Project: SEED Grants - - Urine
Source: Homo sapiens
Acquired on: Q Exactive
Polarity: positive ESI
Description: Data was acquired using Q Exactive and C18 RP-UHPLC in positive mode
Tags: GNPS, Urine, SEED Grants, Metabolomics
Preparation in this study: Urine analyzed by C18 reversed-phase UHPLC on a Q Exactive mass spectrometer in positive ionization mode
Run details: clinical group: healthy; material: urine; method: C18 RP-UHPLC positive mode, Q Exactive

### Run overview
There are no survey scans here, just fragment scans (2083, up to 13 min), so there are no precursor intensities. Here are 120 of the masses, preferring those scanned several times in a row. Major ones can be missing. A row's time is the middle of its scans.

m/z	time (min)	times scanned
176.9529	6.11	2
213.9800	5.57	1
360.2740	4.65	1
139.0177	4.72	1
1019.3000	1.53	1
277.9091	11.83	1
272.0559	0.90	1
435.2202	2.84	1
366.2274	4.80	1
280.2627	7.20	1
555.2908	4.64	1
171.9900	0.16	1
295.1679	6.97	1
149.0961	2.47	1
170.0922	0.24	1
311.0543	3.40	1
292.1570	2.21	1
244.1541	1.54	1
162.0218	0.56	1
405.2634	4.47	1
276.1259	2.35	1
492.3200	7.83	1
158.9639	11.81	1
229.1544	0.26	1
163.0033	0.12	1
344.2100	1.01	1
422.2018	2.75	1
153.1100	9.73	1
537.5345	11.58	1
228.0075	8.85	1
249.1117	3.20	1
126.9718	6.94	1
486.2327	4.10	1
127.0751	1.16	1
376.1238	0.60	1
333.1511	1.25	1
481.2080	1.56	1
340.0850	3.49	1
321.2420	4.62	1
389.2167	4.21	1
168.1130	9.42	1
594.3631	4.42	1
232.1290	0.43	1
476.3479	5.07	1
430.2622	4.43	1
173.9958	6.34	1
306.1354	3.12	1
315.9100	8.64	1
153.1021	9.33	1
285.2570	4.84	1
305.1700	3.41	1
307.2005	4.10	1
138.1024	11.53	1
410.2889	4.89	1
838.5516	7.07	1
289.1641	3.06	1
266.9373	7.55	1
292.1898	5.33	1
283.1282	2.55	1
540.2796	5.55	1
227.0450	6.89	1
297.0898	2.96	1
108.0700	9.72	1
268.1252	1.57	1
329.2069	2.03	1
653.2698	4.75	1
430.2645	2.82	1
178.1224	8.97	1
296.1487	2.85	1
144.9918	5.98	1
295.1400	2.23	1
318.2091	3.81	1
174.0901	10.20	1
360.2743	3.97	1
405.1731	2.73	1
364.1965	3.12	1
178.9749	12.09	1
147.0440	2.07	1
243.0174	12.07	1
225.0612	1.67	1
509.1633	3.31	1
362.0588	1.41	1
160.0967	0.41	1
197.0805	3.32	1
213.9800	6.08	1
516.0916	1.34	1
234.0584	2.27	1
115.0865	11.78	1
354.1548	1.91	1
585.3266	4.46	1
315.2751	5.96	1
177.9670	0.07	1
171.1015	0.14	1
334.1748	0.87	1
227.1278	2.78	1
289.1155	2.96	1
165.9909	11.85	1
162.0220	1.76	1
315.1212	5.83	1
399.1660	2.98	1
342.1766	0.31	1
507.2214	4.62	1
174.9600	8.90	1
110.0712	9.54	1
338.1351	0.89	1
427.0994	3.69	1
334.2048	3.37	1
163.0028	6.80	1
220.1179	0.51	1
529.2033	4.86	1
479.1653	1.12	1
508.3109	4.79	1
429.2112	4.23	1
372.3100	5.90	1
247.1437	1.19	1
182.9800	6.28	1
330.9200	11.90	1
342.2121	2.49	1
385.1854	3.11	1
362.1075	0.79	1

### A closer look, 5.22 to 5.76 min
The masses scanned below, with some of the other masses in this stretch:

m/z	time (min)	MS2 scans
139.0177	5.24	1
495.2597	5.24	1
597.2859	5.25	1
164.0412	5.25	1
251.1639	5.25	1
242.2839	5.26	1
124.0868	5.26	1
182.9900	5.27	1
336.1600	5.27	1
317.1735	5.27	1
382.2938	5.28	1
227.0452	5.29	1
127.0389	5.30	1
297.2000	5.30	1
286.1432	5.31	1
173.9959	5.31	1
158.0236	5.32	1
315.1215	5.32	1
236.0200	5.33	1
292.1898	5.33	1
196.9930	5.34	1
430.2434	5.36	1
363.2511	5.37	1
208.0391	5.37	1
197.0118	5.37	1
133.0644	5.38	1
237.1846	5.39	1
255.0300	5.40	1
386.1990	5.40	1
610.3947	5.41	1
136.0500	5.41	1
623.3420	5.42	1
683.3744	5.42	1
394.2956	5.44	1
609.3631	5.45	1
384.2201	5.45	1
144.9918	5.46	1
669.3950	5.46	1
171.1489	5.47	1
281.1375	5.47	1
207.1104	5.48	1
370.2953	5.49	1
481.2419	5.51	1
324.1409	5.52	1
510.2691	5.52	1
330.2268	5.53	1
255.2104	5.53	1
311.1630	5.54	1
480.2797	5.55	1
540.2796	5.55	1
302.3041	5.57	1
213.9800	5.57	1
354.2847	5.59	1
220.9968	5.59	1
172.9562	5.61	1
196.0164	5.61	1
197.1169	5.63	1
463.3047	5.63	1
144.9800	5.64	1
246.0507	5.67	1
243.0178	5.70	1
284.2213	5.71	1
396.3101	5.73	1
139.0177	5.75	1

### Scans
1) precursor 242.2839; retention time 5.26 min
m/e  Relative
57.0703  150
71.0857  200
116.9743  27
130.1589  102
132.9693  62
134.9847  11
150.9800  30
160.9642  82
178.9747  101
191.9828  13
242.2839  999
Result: The ion is C16H36N+. Class: Organonitrogen compounds.
Fragment ions: 57.0703 C4H9+; 71.0857 C5H11+; 130.1589 C8H20N+; 242.2839 C16H36N+ (precursor)

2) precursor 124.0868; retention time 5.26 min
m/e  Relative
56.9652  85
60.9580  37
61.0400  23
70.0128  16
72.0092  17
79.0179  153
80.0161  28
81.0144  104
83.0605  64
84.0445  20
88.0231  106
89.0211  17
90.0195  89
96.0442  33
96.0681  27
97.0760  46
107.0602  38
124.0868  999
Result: Best ion formula, uncertain: C6H10N3+.

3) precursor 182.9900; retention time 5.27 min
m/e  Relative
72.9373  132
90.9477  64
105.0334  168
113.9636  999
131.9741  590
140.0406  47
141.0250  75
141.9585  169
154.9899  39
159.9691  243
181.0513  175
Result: Likely inorganic or metal-containing ion.

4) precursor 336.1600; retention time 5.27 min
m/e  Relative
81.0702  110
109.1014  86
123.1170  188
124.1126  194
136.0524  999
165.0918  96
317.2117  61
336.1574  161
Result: Low-mass fragments fit 124.1126 C8H14N+, 123.1170 C9H15+, 109.1014 C8H13+, 81.0702 C6H9+.

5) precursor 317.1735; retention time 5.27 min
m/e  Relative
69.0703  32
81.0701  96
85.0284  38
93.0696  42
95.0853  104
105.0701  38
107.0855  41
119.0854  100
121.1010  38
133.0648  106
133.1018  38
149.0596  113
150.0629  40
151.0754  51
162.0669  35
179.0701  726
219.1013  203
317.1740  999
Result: Ion C19H25O4+, likely [M+H]+ of C19H24O4; structure open.
Fragment ions: 69.0703 C5H9+; 81.0701 C6H9+; 85.0284 C4H5O2+; 93.0696 C7H9+; 95.0853 C7H11+; 105.0701 C8H9+; 107.0855 C8H11+; 119.0854 C9H11+; 121.1010 C9H13+; 133.0648 C9H9O+; 133.1018 C10H13+; 149.0596 C9H9O2+; 151.0754 C9H11O2+; 179.0701 C10H11O3+; 219.1013 C13H15O3+ loss of C6H10O; 317.1740 C19H25O4+ (precursor)

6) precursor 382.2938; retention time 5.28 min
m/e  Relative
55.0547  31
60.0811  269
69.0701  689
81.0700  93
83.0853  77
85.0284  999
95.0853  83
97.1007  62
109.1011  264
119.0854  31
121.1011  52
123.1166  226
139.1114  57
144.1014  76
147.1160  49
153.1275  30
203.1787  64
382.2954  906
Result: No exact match. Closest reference: CAR 18:2 ([M+H]+ 424.3421), shifted by -42.0470 (-C3H6). So [M+H]+ of C22H39NO4. Reads as C3H6 fewer (shorter chain). The formula is firmer than the structure.
Fragment ions: 55.0547 C4H7+; 60.0811 C3H10N+; 69.0701 C5H9+; 81.0700 C6H9+; 83.0853 C6H11+; 85.0284 C4H5O2+; 95.0853 C7H11+; 97.1007 C7H13+; 109.1011 C8H13+; 119.0854 C9H11+; 121.1011 C9H13+; 123.1166 C9H15+; 144.1014 C7H14NO2+; 147.1160 C11H15+; 203.1787 C15H23+; 382.2954 C22H40NO4+ (precursor)

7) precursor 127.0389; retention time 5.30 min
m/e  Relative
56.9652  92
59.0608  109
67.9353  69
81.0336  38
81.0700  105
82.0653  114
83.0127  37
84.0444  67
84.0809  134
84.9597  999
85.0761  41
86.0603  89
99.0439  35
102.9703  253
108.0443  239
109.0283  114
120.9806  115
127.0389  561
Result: Precursor loses H2O to 109.0283. Low-mass fragments fit 109.0283 C6H5O2+.

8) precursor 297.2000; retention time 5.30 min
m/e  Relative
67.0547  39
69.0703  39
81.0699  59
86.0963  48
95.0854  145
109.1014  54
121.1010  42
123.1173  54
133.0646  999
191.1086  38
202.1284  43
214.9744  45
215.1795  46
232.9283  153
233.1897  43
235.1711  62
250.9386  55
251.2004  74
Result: Low-mass fragments fit 123.1173 C9H15+, 109.1014 C8H13+, 95.0854 C7H11+, 81.0699 C6H9+.

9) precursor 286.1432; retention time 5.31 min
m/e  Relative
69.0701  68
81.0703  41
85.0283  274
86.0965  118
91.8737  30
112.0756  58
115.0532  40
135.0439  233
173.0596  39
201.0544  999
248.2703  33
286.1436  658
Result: [M+H]+ of C17H19NO3. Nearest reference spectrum Piperine, C1CCCCN1C(=O)C=CC=Cc1ccc2c(c1)OCO2; the fit is partial, so an isomer is as likely. Class: Alkaloids and derivatives.
Fragment ions: 69.0701 C5H9+; 86.0965 C5H12N+; 112.0756 C6H10NO+; 115.0532 C9H7+; 135.0439 C8H7O2+; 173.0596 C11H9O2+; 201.0544 C12H9O3+ loss of C5H11N; 286.1436 C17H20NO3+ (precursor)

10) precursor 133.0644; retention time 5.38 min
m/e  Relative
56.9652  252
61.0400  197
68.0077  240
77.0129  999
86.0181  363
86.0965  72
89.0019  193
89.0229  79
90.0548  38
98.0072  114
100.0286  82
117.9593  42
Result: Best ion formula, uncertain: C9H9O+. Possibly formed in the source. Some main peaks are unassigned, so the spectrum may be mixed.

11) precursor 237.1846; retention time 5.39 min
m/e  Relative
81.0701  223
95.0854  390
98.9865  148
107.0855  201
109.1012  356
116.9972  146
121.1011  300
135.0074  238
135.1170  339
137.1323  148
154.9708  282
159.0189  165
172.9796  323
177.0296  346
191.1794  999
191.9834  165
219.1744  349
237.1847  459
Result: Ion C15H25O2+, likely [M+H]+ of C15H24O2; structure open.
Fragment ions: 81.0701 C6H9+; 95.0854 C7H11+; 107.0855 C8H11+; 109.1012 C8H13+; 121.1011 C9H13+; 135.1170 C10H15+; 137.1323 C10H17+; 191.1794 C14H23+ loss of CH2O2; 219.1744 C15H23O+ loss of H2O; 237.1847 C15H25O2+ (precursor)
Ranked candidates for C15H24O2 [M+H]+: farnesoic acid, CC(C)=CCCC(C)=CCCC(C)=CC(=O)O, p=26%; Sanghuanglin, C=C1CCCC(C)(C)C1CCC(C)=CC(=O)O, p=6%; 3,5,6,10-tetramethylundeca-2,4,9-trienoic acid, CC(C)=CCCC(C)C(C)=CC(C)=CC(=O)O, p=4%; something else, p=64%

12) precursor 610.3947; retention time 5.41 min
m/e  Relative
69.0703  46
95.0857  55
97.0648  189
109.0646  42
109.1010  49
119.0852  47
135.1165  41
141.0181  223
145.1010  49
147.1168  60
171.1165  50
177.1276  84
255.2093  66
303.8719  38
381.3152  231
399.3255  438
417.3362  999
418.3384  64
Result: Ion C33H56NO9+, likely [M+NH4]+ of C33H52O9; structure open. Class: Steroids and steroid derivatives.
Fragment ions: 69.0703 C5H9+; 95.0857 C7H11+; 97.0648 C6H9O+; 109.0646 C7H9O+; 109.1010 C8H13+; 119.0852 C9H11+; 135.1165 C10H15+; 141.0181 C6H5O4+; 145.1010 C11H13+; 147.1168 C11H15+; 171.1165 C13H15+; 177.1276 C12H17O+; 381.3152 C27H41O+; 399.3255 C27H43O2+; 417.3362 C27H45O3+

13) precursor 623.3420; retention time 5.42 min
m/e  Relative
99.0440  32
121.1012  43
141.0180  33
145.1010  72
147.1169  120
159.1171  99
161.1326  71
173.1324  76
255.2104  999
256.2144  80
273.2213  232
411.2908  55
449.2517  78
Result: Ion C33H51O11+, likely [M+H]+ of C33H50O11; structure open. Class: Steroids and steroid derivatives.
Fragment ions: 121.1012 C9H13+; 145.1010 C11H13+; 147.1169 C11H15+; 159.1171 C12H15+; 161.1326 C12H17+; 173.1324 C13H17+; 255.2104 C19H27+; 273.2213 C19H29O+; 411.2908 C27H39O3+; 449.2517 C25H37O7+
Ranked candidates for C33H50O11 [M+H]+: CC1C2C(CC3C4CCC5CC(OC6OC(C(=O)O)C(O)C(O)C6O)CCC5(C)C4CCC32C)OC12CCC(C(=O)O)CO2 (in silico), p=14%; something else, p=86%

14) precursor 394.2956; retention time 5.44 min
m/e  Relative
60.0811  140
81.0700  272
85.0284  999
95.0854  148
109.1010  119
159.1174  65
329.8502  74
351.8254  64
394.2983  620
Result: Tentative formulas, best first: C23H40NO4+ 0.77. Assuming C23H40NO4+: assigned product ions: 159.1174 C12H15+, 109.1010 C8H13+, 95.0854 C7H11+, 85.0284 C4H5O2+, 81.0700 C6H9+, 60.0811 C3H10N+.

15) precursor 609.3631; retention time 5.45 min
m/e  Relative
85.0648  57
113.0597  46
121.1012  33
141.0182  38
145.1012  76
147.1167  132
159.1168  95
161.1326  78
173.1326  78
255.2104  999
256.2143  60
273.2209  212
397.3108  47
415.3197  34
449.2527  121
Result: Ion C33H53O10+, likely [M+H]+ of C33H52O10; structure open. Class: Steroids and steroid derivatives.
Fragment ions: 85.0648 C5H9O+; 113.0597 C6H9O2+; 145.1012 C11H13+; 147.1167 C11H15+; 159.1168 C12H15+; 161.1326 C12H17+; 173.1326 C13H17+; 255.2104 C19H27+; 273.2209 C19H29O+; 397.3108 C27H41O2+; 449.2527 C25H37O7+

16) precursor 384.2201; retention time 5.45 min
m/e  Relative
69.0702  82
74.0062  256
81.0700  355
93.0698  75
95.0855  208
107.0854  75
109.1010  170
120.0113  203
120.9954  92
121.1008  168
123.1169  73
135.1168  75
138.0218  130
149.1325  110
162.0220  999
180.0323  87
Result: The ion is C20H34NO4S+.
Fragment ions: 69.0702 C5H9+; 74.0062 C2H4NS+; 81.0700 C6H9+; 93.0698 C7H9+; 95.0855 C7H11+; 107.0854 C8H11+; 109.1010 C8H13+; 120.0113 C3H6NO2S+; 120.9954 C3H5O3S+; 121.1008 C9H13+; 123.1169 C9H15+; 135.1168 C10H15+; 138.0218 C3H8NO3S+; 149.1325 C11H17+; 162.0220 C5H8NO3S+; 180.0323 C5H10NO4S+

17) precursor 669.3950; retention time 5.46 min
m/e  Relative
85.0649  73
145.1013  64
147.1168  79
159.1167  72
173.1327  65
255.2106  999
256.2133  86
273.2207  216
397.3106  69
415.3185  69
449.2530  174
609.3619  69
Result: Low-mass fragments fit 173.1327 C13H17+, 159.1167 C12H15+, 147.1168 C11H15+, 145.1013 C11H13+, 85.0649 C5H9O+. Tentative formulas, best first: C34H57N2O11+ 0.28.

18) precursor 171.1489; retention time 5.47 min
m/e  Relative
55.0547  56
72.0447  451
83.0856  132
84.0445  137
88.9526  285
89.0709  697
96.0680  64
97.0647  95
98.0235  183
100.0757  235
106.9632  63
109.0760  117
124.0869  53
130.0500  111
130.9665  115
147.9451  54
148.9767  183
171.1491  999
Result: Ion C9H19N2O+, likely [M+H]+ of C9H18N2O; structure open.
Fragment ions: 55.0547 C4H7+; 72.0447 C3H6NO+ loss of C6H13N; 83.0856 C6H11+ loss of C3H8N2O; 84.0445 C4H6NO+ loss of C5H13N; 89.0709 C3H9N2O+ loss of C6H10; 97.0647 C6H9O+ loss of C3H10N2; 100.0757 C5H10NO+ loss of C4H9N; 109.0760 C6H9N2+; 171.1491 C9H19N2O+ (precursor)

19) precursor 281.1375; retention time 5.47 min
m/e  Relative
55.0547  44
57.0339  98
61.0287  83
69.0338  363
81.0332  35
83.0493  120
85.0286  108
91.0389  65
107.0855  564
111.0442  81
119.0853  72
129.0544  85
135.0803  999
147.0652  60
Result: The ion is C15H21O5+.
Fragment ions: 55.0547 C4H7+; 57.0339 C3H5O+; 61.0287 C2H5O2+; 69.0338 C4H5O+; 83.0493 C5H7O+; 85.0286 C4H5O2+; 91.0389 C3H7O3+; 107.0855 C8H11+; 111.0442 C6H7O2+; 119.0853 C9H11+; 129.0544 C6H9O3+; 135.0803 C9H11O+; 147.0652 C6H11O4+
Ranked candidates for C15H22O6 [M+H-H2O]+: Cc1ccc(C2OC(CO)C(O)C(C(O)CO)O2)cc1C, p=27%; Cc1ccc(C2OCC(O)C(C(O)C(O)CO)O2)cc1C, p=9%; Cc1ccc(C2OCC(O)C(C(O)C(O)CO)O2)c(C)c1, p=7%; something else, p=57%

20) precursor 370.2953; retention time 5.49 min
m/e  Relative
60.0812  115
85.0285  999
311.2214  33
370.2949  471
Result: CAR 14:1, C21H39NO4, [M+H]+; acylcarnitine by its class-specific fragments.
Fragment ions: 60.0812 C3H10N+; 85.0285 C4H5O2+; 370.2949 C21H40NO4+ (precursor)

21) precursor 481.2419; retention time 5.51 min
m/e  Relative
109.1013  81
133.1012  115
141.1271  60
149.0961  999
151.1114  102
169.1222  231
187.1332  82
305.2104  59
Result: Tentative formulas, best first: C25H37O9+ 0.76. The first would be C25H36O9 as [M+H]+. Assuming C25H37O9+: assigned ions: 305.2104 C19H29O3+, 187.1332 C10H19O3+, 169.1222 C10H17O2+, 151.1114 C10H15O+, 149.0961 C10H13O+, 141.1271 C9H17O+, 133.1012 C10H13+, 109.1013 C8H13+.

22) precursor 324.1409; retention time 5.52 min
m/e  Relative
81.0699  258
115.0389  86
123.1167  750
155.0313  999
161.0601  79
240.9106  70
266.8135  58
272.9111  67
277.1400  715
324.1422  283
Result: Ion C14H23NNaO6+, likely [M+Na]+ of C14H23NO6; structure open. Class: Fatty Acyls.
Fragment ions: 81.0699 C6H9+; 115.0389 C5H7O3+; 123.1167 C9H15+; 155.0313 C5H8NaO4+; 161.0601 C10H9O2+; 324.1422 C14H23NNaO6+ (precursor)

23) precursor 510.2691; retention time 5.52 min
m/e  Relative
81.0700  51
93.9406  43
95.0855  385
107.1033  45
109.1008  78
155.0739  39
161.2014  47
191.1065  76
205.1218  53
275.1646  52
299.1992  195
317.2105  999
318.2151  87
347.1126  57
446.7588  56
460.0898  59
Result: Ion C26H40NO9+, likely [M+NH4]+ of C26H36O9; structure open.
Fragment ions: 81.0700 C6H9+; 95.0855 C7H11+; 109.1008 C8H13+; 191.1065 C12H15O2+; 205.1218 C13H17O2+; 275.1646 C17H23O3+; 299.1992 C20H27O2+; 317.2105 C20H29O3+

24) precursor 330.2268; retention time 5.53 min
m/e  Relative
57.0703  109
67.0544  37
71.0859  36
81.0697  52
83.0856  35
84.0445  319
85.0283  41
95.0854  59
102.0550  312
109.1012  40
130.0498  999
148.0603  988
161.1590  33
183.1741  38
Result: Level 2: glutamate dodecanoic acid | C17H31NO5 | [M+H]+ | C(CCCCCCCC)CCC(=O)NC(CCC(=O)O)C(=O)O The spectrum does not place double bonds or branches.
Fragment ions: 57.0703 C4H9+; 67.0544 C5H7+; 71.0859 C5H11+; 81.0697 C6H9+; 83.0856 C6H11+; 84.0445 C4H6NO+; 95.0854 C7H11+; 102.0550 C4H8NO2+; 109.1012 C8H13+; 130.0498 C5H8NO3+; 148.0603 C5H10NO4+; 183.1741 C12H23O+

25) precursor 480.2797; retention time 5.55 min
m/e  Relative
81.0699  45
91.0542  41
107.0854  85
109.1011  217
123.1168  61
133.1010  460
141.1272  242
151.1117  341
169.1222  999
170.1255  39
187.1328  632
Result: Ion C22H42NO10+, likely [M+NH4]+ of C22H38O10; structure open. Class: Fatty Acyls.
Fragment ions: 81.0699 C6H9+; 91.0542 C7H7+; 107.0854 C8H11+; 109.1011 C8H13+; 123.1168 C9H15+; 133.1010 C10H13+; 141.1272 C9H17O+; 151.1117 C10H15O+; 169.1222 C10H17O2+; 187.1328 C10H19O3+

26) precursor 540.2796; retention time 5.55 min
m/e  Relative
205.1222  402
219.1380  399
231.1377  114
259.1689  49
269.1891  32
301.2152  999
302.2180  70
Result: Ion C27H42NO10+, likely [M+NH4]+ of C27H38O10; structure open. Class: Prenol lipids.
Fragment ions: 205.1222 C13H17O2+; 219.1380 C14H19O2+; 231.1377 C15H19O2+; 259.1689 C17H23O2+; 301.2152 C20H29O2+

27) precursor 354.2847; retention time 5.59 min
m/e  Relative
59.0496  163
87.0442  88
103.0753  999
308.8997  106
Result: Ion C17H40NO6+, likely [M+NH4]+ of C17H36O6; structure open. Class: Organooxygen compounds.
Fragment ions: 59.0496 C3H7O+; 87.0442 C4H7O2+; 103.0753 C5H11O2+
Ranked candidates for C17H36O6 [M+NH4]+: CCCCOCCOCCOCOCCOCCOCCCC, p=28%; something else, p=72%

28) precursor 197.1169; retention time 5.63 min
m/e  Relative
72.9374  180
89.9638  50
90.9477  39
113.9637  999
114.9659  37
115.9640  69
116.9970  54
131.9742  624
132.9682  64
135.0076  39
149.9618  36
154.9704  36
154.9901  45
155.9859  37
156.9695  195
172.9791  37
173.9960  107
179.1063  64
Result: Best ion formula, uncertain: C11H17O3+. Some main peaks are unassigned, so the spectrum may be mixed.

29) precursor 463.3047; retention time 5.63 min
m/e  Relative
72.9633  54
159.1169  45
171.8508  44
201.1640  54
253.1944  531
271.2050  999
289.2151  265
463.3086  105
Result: Ion C27H43O6+, likely [M+H]+ of C27H42O6; structure open.
Fragment ions: 159.1169 C12H15+; 201.1640 C15H21+; 253.1944 C19H25+; 271.2050 C19H27O+; 289.2151 C19H29O2+; 463.3086 C27H43O6+ (precursor)

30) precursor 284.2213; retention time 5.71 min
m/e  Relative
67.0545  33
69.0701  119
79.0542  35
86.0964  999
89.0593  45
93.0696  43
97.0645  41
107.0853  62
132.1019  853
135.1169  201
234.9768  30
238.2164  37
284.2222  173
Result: Ion C16H30NO3+, likely [M+H]+ of C16H29NO3; structure open. Class: Carboxylic acids and derivatives.
Fragment ions: 69.0701 C5H9+; 86.0964 C5H12N+; 93.0696 C7H9+; 97.0645 C6H9O+; 107.0853 C8H11+; 132.1019 C6H14NO2+; 135.1169 C10H15+; 284.2222 C16H30NO3+ (precursor)

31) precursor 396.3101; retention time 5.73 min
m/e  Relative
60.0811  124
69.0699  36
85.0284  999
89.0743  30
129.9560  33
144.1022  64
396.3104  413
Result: The ion is C23H42NO4+. Class: Fatty Acyls.
Fragment ions: 60.0811 C3H10N+; 85.0284 C4H5O2+; 144.1022 C7H14NO2+; 396.3104 C23H42NO4+ (precursor)

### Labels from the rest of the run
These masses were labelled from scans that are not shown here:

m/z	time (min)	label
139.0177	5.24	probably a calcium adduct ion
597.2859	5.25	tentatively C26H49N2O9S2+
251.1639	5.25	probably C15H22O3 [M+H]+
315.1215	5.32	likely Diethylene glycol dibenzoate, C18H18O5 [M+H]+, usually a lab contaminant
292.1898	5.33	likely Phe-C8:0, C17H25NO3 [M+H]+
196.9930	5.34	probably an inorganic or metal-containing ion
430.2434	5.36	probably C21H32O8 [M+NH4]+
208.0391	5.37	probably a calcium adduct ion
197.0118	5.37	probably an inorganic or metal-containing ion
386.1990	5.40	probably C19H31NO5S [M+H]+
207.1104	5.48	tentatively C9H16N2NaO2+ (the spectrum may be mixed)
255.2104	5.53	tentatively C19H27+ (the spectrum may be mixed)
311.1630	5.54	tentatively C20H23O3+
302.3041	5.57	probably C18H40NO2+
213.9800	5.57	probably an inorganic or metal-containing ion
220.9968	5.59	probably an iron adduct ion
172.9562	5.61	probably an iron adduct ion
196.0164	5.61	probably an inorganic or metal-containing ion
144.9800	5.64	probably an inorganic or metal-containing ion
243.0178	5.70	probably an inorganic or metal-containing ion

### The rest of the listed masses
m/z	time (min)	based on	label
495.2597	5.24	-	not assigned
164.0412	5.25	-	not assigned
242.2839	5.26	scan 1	C16H36N+
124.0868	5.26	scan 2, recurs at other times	tentatively C6H10N3+ (perhaps background, or a peak's tail)
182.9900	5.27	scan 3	probably an inorganic or metal-containing ion
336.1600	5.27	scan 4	not assigned
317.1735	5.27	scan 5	probably C19H24O4 [M+H]+
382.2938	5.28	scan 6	probably C22H39NO4 [M+H]+
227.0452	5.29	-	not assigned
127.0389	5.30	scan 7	not assigned
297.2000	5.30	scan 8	not assigned
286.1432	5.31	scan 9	tentatively Piperine or an isomer, C17H19NO3 [M+H]+
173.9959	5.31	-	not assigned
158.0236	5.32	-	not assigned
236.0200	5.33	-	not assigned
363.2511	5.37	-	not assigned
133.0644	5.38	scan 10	tentatively C9H9O+ (the spectrum may be mixed)
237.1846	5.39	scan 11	probably C15H24O2 [M+H]+
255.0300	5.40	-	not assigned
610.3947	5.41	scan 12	probably C33H52O9 [M+NH4]+
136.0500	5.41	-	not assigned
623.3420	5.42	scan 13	probably C33H50O11 [M+H]+
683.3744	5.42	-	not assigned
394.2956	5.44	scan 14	not assigned
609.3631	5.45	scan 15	probably C33H52O10 [M+H]+
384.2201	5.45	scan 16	C20H34NO4S+
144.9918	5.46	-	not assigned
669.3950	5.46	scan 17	not assigned
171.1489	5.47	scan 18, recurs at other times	probably C9H18N2O [M+H]+ (perhaps background, or a peak's tail)
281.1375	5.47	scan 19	C15H21O5+
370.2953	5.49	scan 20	CAR 14:1, C21H39NO4 [M+H]+
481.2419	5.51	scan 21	not assigned
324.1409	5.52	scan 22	probably C14H23NO6 [M+Na]+
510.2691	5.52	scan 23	probably C26H36O9 [M+NH4]+
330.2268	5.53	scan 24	putatively glutamate dodecanoic acid or an isomer, C17H31NO5 [M+H]+
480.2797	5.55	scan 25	probably C22H38O10 [M+NH4]+
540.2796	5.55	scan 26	probably C27H38O10 [M+NH4]+
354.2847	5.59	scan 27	probably C17H36O6 [M+NH4]+
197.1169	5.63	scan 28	tentatively C11H17O3+ (the spectrum may be mixed)
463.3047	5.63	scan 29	probably C27H42O6 [M+H]+
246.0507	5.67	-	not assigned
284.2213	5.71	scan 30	probably C16H29NO3 [M+H]+
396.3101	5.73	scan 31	C23H42NO4+
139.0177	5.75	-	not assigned